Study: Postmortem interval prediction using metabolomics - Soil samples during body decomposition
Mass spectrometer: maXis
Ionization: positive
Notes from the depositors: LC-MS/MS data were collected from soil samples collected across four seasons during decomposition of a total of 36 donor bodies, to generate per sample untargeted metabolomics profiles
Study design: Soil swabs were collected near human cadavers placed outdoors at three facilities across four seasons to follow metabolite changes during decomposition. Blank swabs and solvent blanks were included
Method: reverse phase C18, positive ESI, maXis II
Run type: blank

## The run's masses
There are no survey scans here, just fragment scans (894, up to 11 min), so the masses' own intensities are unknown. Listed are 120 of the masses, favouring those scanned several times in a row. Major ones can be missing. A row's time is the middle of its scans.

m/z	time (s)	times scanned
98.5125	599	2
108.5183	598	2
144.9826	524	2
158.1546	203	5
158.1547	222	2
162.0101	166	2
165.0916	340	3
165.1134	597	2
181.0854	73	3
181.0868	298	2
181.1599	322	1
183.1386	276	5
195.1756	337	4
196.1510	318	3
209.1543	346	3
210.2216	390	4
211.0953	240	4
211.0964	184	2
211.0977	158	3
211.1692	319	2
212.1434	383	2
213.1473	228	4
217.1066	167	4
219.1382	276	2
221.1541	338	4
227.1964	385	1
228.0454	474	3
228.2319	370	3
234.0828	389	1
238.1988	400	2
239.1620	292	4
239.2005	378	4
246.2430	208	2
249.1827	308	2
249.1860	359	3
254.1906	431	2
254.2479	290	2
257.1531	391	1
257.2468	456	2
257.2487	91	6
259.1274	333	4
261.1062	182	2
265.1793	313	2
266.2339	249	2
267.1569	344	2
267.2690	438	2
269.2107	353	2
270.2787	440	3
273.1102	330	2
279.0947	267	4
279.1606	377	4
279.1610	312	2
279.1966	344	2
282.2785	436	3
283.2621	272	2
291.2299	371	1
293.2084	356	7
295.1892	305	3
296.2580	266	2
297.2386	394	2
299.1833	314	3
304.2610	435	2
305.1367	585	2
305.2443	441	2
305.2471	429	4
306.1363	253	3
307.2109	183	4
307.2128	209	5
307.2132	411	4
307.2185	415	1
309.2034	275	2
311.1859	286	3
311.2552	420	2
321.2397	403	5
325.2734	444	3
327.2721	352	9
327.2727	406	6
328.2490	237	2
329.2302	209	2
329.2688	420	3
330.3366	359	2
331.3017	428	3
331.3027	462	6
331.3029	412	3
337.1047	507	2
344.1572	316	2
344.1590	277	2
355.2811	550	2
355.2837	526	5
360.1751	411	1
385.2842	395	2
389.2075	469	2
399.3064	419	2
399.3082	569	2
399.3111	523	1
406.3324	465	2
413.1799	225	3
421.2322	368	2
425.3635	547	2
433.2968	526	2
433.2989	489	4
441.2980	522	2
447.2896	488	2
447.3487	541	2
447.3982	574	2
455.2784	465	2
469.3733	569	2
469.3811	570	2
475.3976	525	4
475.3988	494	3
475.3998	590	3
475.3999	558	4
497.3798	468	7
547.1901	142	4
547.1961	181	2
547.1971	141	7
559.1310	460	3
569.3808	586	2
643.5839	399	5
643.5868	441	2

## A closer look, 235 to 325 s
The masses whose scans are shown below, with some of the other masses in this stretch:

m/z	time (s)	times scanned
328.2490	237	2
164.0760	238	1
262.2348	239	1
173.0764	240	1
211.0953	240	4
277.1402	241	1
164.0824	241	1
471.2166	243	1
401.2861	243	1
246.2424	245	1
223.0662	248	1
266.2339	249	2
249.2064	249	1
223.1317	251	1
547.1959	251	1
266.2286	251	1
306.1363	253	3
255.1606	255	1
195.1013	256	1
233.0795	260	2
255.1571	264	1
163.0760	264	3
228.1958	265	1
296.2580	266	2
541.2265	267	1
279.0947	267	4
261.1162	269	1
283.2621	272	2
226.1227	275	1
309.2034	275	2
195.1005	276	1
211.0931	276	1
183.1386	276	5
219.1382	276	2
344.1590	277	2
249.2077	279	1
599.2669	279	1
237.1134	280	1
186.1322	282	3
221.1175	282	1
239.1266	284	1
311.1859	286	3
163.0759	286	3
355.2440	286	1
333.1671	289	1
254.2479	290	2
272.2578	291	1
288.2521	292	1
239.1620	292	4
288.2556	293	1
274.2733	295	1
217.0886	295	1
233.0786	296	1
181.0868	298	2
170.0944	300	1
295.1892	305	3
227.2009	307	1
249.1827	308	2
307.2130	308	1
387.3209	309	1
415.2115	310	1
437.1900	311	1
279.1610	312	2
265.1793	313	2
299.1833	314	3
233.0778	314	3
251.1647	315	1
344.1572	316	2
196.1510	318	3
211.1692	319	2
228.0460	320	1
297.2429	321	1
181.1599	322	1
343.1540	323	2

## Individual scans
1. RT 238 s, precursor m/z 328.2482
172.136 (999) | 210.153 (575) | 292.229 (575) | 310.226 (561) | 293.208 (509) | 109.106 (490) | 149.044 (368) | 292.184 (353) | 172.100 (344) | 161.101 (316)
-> Losses from the precursor: 2 H2O to 292.229. No formula scored well. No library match.

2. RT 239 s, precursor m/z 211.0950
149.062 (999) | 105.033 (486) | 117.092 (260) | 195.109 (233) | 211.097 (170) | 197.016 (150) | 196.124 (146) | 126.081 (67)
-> Tentative composition C11H15O4+.

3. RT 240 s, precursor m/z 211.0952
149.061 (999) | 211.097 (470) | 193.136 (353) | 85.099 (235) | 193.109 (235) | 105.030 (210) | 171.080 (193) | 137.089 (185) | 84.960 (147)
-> [M+H]+ of C11H14O4; best candidate, uncertain: 2-(2-Hydroxyethoxy)ethyl benzoate, O=C(OCCOCCO)c1ccccc1.

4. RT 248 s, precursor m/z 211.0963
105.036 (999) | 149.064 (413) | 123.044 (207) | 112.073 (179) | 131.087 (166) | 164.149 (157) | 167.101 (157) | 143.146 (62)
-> The ion is C11H15O4+. This scan alone may not settle the call.

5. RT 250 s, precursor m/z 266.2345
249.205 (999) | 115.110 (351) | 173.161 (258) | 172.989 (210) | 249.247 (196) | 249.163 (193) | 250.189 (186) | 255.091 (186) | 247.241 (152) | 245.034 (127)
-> No formula scored well. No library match.

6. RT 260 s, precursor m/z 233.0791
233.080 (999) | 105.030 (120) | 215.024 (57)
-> [M+Na]+ of C11H14O4; best candidate, uncertain: 2-(2-Hydroxyethoxy)ethyl benzoate, O=C(OCCOCCO)c1ccccc1. This ion alone may not settle the call. Estimated probability 0.70.
Assigned peaks: 233.080 = precursor; 105.030 = C5H6NaO+ (C6H8O3 lost)

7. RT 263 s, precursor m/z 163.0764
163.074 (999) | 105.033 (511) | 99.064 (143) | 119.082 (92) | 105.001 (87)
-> The ion is C10H11O2+. This scan alone may not settle the call. Estimated probability 0.93.
Chance of each structure: Benzoylacetone, CC(=O)CC(=O)c1ccccc1 as [M+H]+ (0.24); Allyl benzoate, C=CCOC(=O)c1ccccc1 as [M+H]+ (0.16); 3-hydroxypropyl benzoate, O=C(OCCCO)c1ccccc1 as [M+H-H2O]+ (0.04); not listed (0.56)
Assigned peaks: 163.074 = precursor; 105.033 = C7H5O+ (C3H6O lost)

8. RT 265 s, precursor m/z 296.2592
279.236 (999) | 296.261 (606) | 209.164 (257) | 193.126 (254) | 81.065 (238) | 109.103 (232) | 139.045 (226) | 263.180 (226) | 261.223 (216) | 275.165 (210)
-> Losses from the precursor: H2O + NH3 to 261.223. Fragments with one fitting formula: 109.103 C8H13+. No formula scored well. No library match.

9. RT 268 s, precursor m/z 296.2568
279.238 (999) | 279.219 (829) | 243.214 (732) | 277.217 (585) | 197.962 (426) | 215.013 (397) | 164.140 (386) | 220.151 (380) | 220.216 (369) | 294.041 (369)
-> No formula scored well. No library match.

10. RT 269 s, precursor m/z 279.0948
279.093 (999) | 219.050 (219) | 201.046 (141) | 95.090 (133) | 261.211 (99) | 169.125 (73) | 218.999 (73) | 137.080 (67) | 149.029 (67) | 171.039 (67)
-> Losses from the precursor: C6H6 to 201.046. No formula scored well. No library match.

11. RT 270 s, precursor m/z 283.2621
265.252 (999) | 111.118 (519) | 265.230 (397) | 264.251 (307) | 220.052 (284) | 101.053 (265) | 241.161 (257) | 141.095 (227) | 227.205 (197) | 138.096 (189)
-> C18H35O2+; most likely C18H34O2 as [M+H]+. No structure assigned. Much of the strong signal is not assigned to this ion.

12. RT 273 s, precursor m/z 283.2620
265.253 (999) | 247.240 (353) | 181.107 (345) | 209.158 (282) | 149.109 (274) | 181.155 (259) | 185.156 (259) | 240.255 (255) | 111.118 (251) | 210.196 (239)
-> The ion is C18H35O2+. Much of the strong signal is not assigned to this ion.

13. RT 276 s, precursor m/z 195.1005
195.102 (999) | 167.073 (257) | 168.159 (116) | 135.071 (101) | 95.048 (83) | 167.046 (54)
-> Tentative composition C11H15O3+. This scan alone may not settle the call.

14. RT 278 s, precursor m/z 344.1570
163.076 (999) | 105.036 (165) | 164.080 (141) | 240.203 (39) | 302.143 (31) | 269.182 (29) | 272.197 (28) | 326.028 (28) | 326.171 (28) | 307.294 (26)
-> Tentative composition C20H23O5+. What was isolated is the M+1 isotope of that ion. Estimated probability 0.61.

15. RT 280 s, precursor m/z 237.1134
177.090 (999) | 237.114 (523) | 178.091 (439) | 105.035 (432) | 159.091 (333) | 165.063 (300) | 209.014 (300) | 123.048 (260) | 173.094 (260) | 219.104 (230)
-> Losses from the precursor: H2O to 219.104. No formula scored well. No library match.

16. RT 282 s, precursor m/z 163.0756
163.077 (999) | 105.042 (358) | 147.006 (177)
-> Tentative composition C10H11O2+. This scan alone may not settle the call.

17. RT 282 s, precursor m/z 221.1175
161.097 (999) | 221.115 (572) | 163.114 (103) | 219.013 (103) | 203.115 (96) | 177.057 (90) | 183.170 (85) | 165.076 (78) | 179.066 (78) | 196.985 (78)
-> Losses from the precursor: C2H4O2 to 161.097. Ranked ion formulas (unconfirmed): C13H17O3+ 0.21. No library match.

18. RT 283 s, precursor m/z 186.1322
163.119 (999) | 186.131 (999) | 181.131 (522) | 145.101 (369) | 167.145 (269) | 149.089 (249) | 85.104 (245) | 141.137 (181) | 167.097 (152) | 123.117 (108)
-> No formula scored well. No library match.

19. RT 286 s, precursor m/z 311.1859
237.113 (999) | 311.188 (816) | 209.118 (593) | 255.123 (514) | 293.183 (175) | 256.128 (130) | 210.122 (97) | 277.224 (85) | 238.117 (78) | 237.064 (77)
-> Tentative composition C17H27O5+. This scan alone may not settle the call. Estimated probability 0.67.
Assigned peaks: 311.188 = precursor; 255.123 = C13H19O5+ (C4H8 lost); 237.113 = C13H17O4+ (C4H10O lost); 209.118 = C12H17O3+ (C5H10O2 lost)

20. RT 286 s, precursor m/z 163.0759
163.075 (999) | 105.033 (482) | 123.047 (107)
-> The ion is C10H11O2+. This scan alone may not settle the call. Estimated probability 0.96.
Chance of each structure for C10H10O2 [M+H]+: Benzoylacetone, CC(=O)CC(=O)c1ccccc1 (0.37); Allyl benzoate, C=CCOC(=O)c1ccccc1 (0.16); not listed (0.47)
Assigned peaks: 163.075 = precursor; 105.033 = C7H5O+ (C3H6O lost)

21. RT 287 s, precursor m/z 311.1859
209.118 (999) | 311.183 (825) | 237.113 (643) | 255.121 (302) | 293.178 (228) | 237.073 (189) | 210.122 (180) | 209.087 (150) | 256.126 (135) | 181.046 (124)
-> Tentative composition C17H27O5+. This scan alone may not settle the call. Estimated probability 0.73.
Assigned peaks: 311.183 = precursor; 293.178 = C17H25O4+ (H2O lost); 255.121 = C13H19O5+ (C4H8 lost); 237.113 = C13H17O4+ (C4H10O lost); 209.118 = C12H17O3+ (C5H10O2 lost)

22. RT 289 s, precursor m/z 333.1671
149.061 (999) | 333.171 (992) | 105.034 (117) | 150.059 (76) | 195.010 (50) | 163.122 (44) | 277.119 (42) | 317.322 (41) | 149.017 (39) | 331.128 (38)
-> C17H26NaO5+; most likely C17H26O5 as [M+Na]+. No structure assigned. This ion alone may not settle the call. Estimated probability 0.75.
Assigned peaks: 333.171 = precursor; 149.061 = C9H9O2+ (C8H17NaO3 lost); 105.034 = C7H5O+

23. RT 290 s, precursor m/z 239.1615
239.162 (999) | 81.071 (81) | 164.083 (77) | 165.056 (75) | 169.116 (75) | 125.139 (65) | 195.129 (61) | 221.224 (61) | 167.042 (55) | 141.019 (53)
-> Tentative composition C14H23O3+. This scan alone may not settle the call.

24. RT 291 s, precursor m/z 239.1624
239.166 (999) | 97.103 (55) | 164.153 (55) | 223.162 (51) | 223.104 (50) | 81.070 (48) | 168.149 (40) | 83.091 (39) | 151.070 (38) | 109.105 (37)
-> Tentative composition C14H23O3+. This scan alone may not settle the call.

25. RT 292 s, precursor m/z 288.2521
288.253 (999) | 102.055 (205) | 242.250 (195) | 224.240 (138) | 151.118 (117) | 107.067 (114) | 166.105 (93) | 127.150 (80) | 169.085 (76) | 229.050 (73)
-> C16H34NO3+; most likely C16H33NO3 as [M+H]+. No structure assigned.

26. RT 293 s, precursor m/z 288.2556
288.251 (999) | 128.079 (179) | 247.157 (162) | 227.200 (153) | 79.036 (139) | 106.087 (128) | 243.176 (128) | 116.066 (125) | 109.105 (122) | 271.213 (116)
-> The ion is C16H34NO3+. This scan alone may not settle the call.

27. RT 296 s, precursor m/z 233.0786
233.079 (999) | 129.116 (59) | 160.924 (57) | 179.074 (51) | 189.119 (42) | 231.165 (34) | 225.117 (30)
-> Tentative composition C11H14NaO4+. This ion alone may not settle the call.

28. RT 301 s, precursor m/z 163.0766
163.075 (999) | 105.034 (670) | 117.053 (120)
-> Tentative composition C10H11O2+. This scan alone may not settle the call. Estimated probability 0.87.
Chance of each structure for C10H10O2 [M+H]+: Benzoylacetone, CC(=O)CC(=O)c1ccccc1 (0.33); Allyl benzoate, C=CCOC(=O)c1ccccc1 (0.14); not listed (0.53)
Assigned peaks: 163.075 = precursor; 105.034 = C7H5O+ (C3H6O lost)

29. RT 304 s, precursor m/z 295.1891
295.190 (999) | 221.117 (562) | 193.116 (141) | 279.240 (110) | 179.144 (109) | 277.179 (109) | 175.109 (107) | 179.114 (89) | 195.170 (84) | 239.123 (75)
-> Tentative composition C17H27O4+. Estimated probability 0.57.
Assigned peaks: 295.190 = precursor; 277.179 = C17H25O3+ (H2O lost); 221.117 = C13H17O3+ (C4H10O lost); 179.144 = C12H19O+ (C5H8O3 lost)

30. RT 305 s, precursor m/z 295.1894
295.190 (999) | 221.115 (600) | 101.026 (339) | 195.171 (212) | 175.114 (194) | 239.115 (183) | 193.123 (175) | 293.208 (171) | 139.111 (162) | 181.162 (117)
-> Tentative composition C17H27O4+.

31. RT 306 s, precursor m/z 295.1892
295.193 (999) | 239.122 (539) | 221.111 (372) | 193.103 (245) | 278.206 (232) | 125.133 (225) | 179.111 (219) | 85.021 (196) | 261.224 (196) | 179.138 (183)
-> Tentative composition C17H27O4+. This scan alone may not settle the call. Much of the strong signal is not assigned to this ion.

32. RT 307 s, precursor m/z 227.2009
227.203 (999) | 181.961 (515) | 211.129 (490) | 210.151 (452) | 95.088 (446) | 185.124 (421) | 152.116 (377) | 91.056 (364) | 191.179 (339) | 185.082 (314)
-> Tentative composition C14H27O2+. This scan alone may not settle the call. Much of the strong signal is not assigned to this ion.

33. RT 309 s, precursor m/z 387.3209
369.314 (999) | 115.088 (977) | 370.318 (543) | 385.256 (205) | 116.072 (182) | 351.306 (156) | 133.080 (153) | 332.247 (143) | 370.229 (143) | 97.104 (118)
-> Losses from the precursor: H2O to 369.314. Fragments with one fitting formula: 116.072 C5H10NO2+, 115.088 C5H11N2O+. Ranked ion formulas (unconfirmed): C21H43N2O4+ 0.39. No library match.

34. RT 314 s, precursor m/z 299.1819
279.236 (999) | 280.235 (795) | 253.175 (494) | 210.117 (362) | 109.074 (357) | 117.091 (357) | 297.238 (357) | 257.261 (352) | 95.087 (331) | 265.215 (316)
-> Losses from the precursor: CH2O2 to 253.175. Fragments with one fitting formula: 95.087 C7H11+. No formula scored well. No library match.

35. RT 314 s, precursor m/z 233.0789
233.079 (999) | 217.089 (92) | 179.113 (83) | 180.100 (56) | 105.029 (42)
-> Tentative composition C11H14NaO4+. This ion alone may not settle the call.

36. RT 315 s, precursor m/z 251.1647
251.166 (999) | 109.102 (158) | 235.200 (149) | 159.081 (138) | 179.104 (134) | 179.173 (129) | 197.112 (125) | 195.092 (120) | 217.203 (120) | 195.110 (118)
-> Tentative composition C15H23O3+. May be an in-source fragment.

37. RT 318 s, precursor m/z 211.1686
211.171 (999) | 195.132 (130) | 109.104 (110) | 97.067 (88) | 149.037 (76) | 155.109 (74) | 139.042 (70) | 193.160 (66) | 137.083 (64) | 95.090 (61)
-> Tentative composition C13H23O2+. This spectrum alone may not be enough to confirm it.

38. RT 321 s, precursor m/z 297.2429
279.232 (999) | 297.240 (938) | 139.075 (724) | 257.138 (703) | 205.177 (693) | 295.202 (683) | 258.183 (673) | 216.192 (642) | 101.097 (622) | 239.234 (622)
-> Tentative composition C18H33O3+. This scan alone may not settle the call. Much of the strong signal is not assigned to this ion.

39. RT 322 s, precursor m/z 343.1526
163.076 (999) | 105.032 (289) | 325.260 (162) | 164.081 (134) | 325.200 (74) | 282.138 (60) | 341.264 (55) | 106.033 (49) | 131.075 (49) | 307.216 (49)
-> [M+H]+ of C20H22O5; best candidate, uncertain: Di(propylene glycol) dibenzoate, CC(COCC(C)OC(=O)c1ccccc1)OC(=O)c1ccccc1. This scan alone may not settle the call. Estimated probability 0.58.
Chance of each structure for C20H22O5 [M+H]+: Di(propylene glycol) dibenzoate, CC(COCC(C)OC(=O)c1ccccc1)OC(=O)c1ccccc1 (0.58); 3-(3-benzoyloxypropoxy)propyl benzoate, O=C(OCCCOCCCOC(=O)c1ccccc1)c1ccccc1 (0.04); 2-(2-benzoyloxypropoxy)propyl benzoate, CC(COC(=O)c1ccccc1)OCC(C)OC(=O)c1ccccc1 (0.04); not listed (0.34)
Assigned peaks: 163.076 = C10H11O2+ (C10H12O3 lost); 105.032 = C7H5O+

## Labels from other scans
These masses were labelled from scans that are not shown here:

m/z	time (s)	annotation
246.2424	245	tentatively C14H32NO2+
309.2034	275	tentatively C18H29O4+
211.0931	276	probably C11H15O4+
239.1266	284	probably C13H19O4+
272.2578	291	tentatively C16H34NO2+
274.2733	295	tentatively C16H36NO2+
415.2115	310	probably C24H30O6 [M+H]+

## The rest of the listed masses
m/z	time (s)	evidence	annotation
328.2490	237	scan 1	not assigned
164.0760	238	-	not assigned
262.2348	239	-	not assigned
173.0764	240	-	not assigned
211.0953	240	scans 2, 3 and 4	tentatively 2-(2-Hydroxyethoxy)ethyl benzoate, C11H14O4 [M+H]+, usually a lab contaminant
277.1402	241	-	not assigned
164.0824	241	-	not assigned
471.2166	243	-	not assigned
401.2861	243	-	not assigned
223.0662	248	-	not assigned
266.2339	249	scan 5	not assigned
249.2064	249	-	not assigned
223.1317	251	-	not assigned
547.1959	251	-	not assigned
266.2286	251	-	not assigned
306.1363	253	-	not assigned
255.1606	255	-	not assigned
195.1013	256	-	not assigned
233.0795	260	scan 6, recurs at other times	tentatively 2-(2-Hydroxyethoxy)ethyl benzoate, C11H14O4 [M+Na]+, usually a lab contaminant (perhaps background, or a peak's tail)
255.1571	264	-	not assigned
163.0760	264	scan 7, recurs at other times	probably C10H11O2+ (perhaps background, or a peak's tail)
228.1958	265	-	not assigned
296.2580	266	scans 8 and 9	not assigned
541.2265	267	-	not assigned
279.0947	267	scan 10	not assigned
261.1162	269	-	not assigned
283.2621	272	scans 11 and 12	probably C18H34O2 [M+H]+ (the spectrum may be mixed)
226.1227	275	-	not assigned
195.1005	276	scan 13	tentatively C11H15O3+
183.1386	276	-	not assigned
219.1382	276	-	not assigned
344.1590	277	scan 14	perhaps an isotope peak of C20H23O5+
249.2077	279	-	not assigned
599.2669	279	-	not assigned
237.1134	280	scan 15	not assigned
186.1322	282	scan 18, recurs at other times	not assigned (perhaps background, or a peak's tail)
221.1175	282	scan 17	not assigned
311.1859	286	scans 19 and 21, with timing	probably [M+H]+ of the molecule that gives 333.1671 (C17H26O5)
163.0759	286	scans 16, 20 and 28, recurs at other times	tentatively C10H11O2+ (perhaps background, or a peak's tail)
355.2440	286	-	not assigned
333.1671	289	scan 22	probably C17H26O5 [M+Na]+
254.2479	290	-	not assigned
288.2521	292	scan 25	probably C16H33NO3 [M+H]+
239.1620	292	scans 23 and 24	tentatively C14H23O3+
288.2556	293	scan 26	probably C16H34NO3+
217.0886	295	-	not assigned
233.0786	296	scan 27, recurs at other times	tentatively C11H14NaO4+ (perhaps background, or a peak's tail)
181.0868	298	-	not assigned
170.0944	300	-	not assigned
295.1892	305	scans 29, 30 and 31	tentatively C17H27O4+
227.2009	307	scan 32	tentatively C14H27O2+ (the spectrum may be mixed)
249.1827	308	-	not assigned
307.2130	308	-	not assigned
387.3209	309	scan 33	not assigned
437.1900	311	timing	probably [M+Na]+ of the molecule that gives 415.2115 (C24H30O6)
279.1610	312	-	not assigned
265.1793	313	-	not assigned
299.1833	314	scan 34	not assigned
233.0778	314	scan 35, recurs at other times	tentatively C11H14NaO4+ (perhaps background, or a peak's tail)
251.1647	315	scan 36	tentatively C15H23O3+
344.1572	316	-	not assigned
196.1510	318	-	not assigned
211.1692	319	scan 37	tentatively C13H23O2+
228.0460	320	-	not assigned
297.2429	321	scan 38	tentatively C18H33O3+ (the spectrum may be mixed)
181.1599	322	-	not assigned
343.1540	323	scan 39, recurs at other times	tentatively Di(propylene glycol) dibenzoate, C20H22O5 [M+H]+, usually a lab contaminant (perhaps background, or a peak's tail)

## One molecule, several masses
- At 289 s, 2 masses probably come from one molecule, C17H26O5: 333.1671 [M+Na]+ and 311.1859 [M+H]+.
- At 310 s, 2 masses probably come from one molecule, C24H30O6: 415.2115 [M+H]+ and 437.1900 [M+Na]+.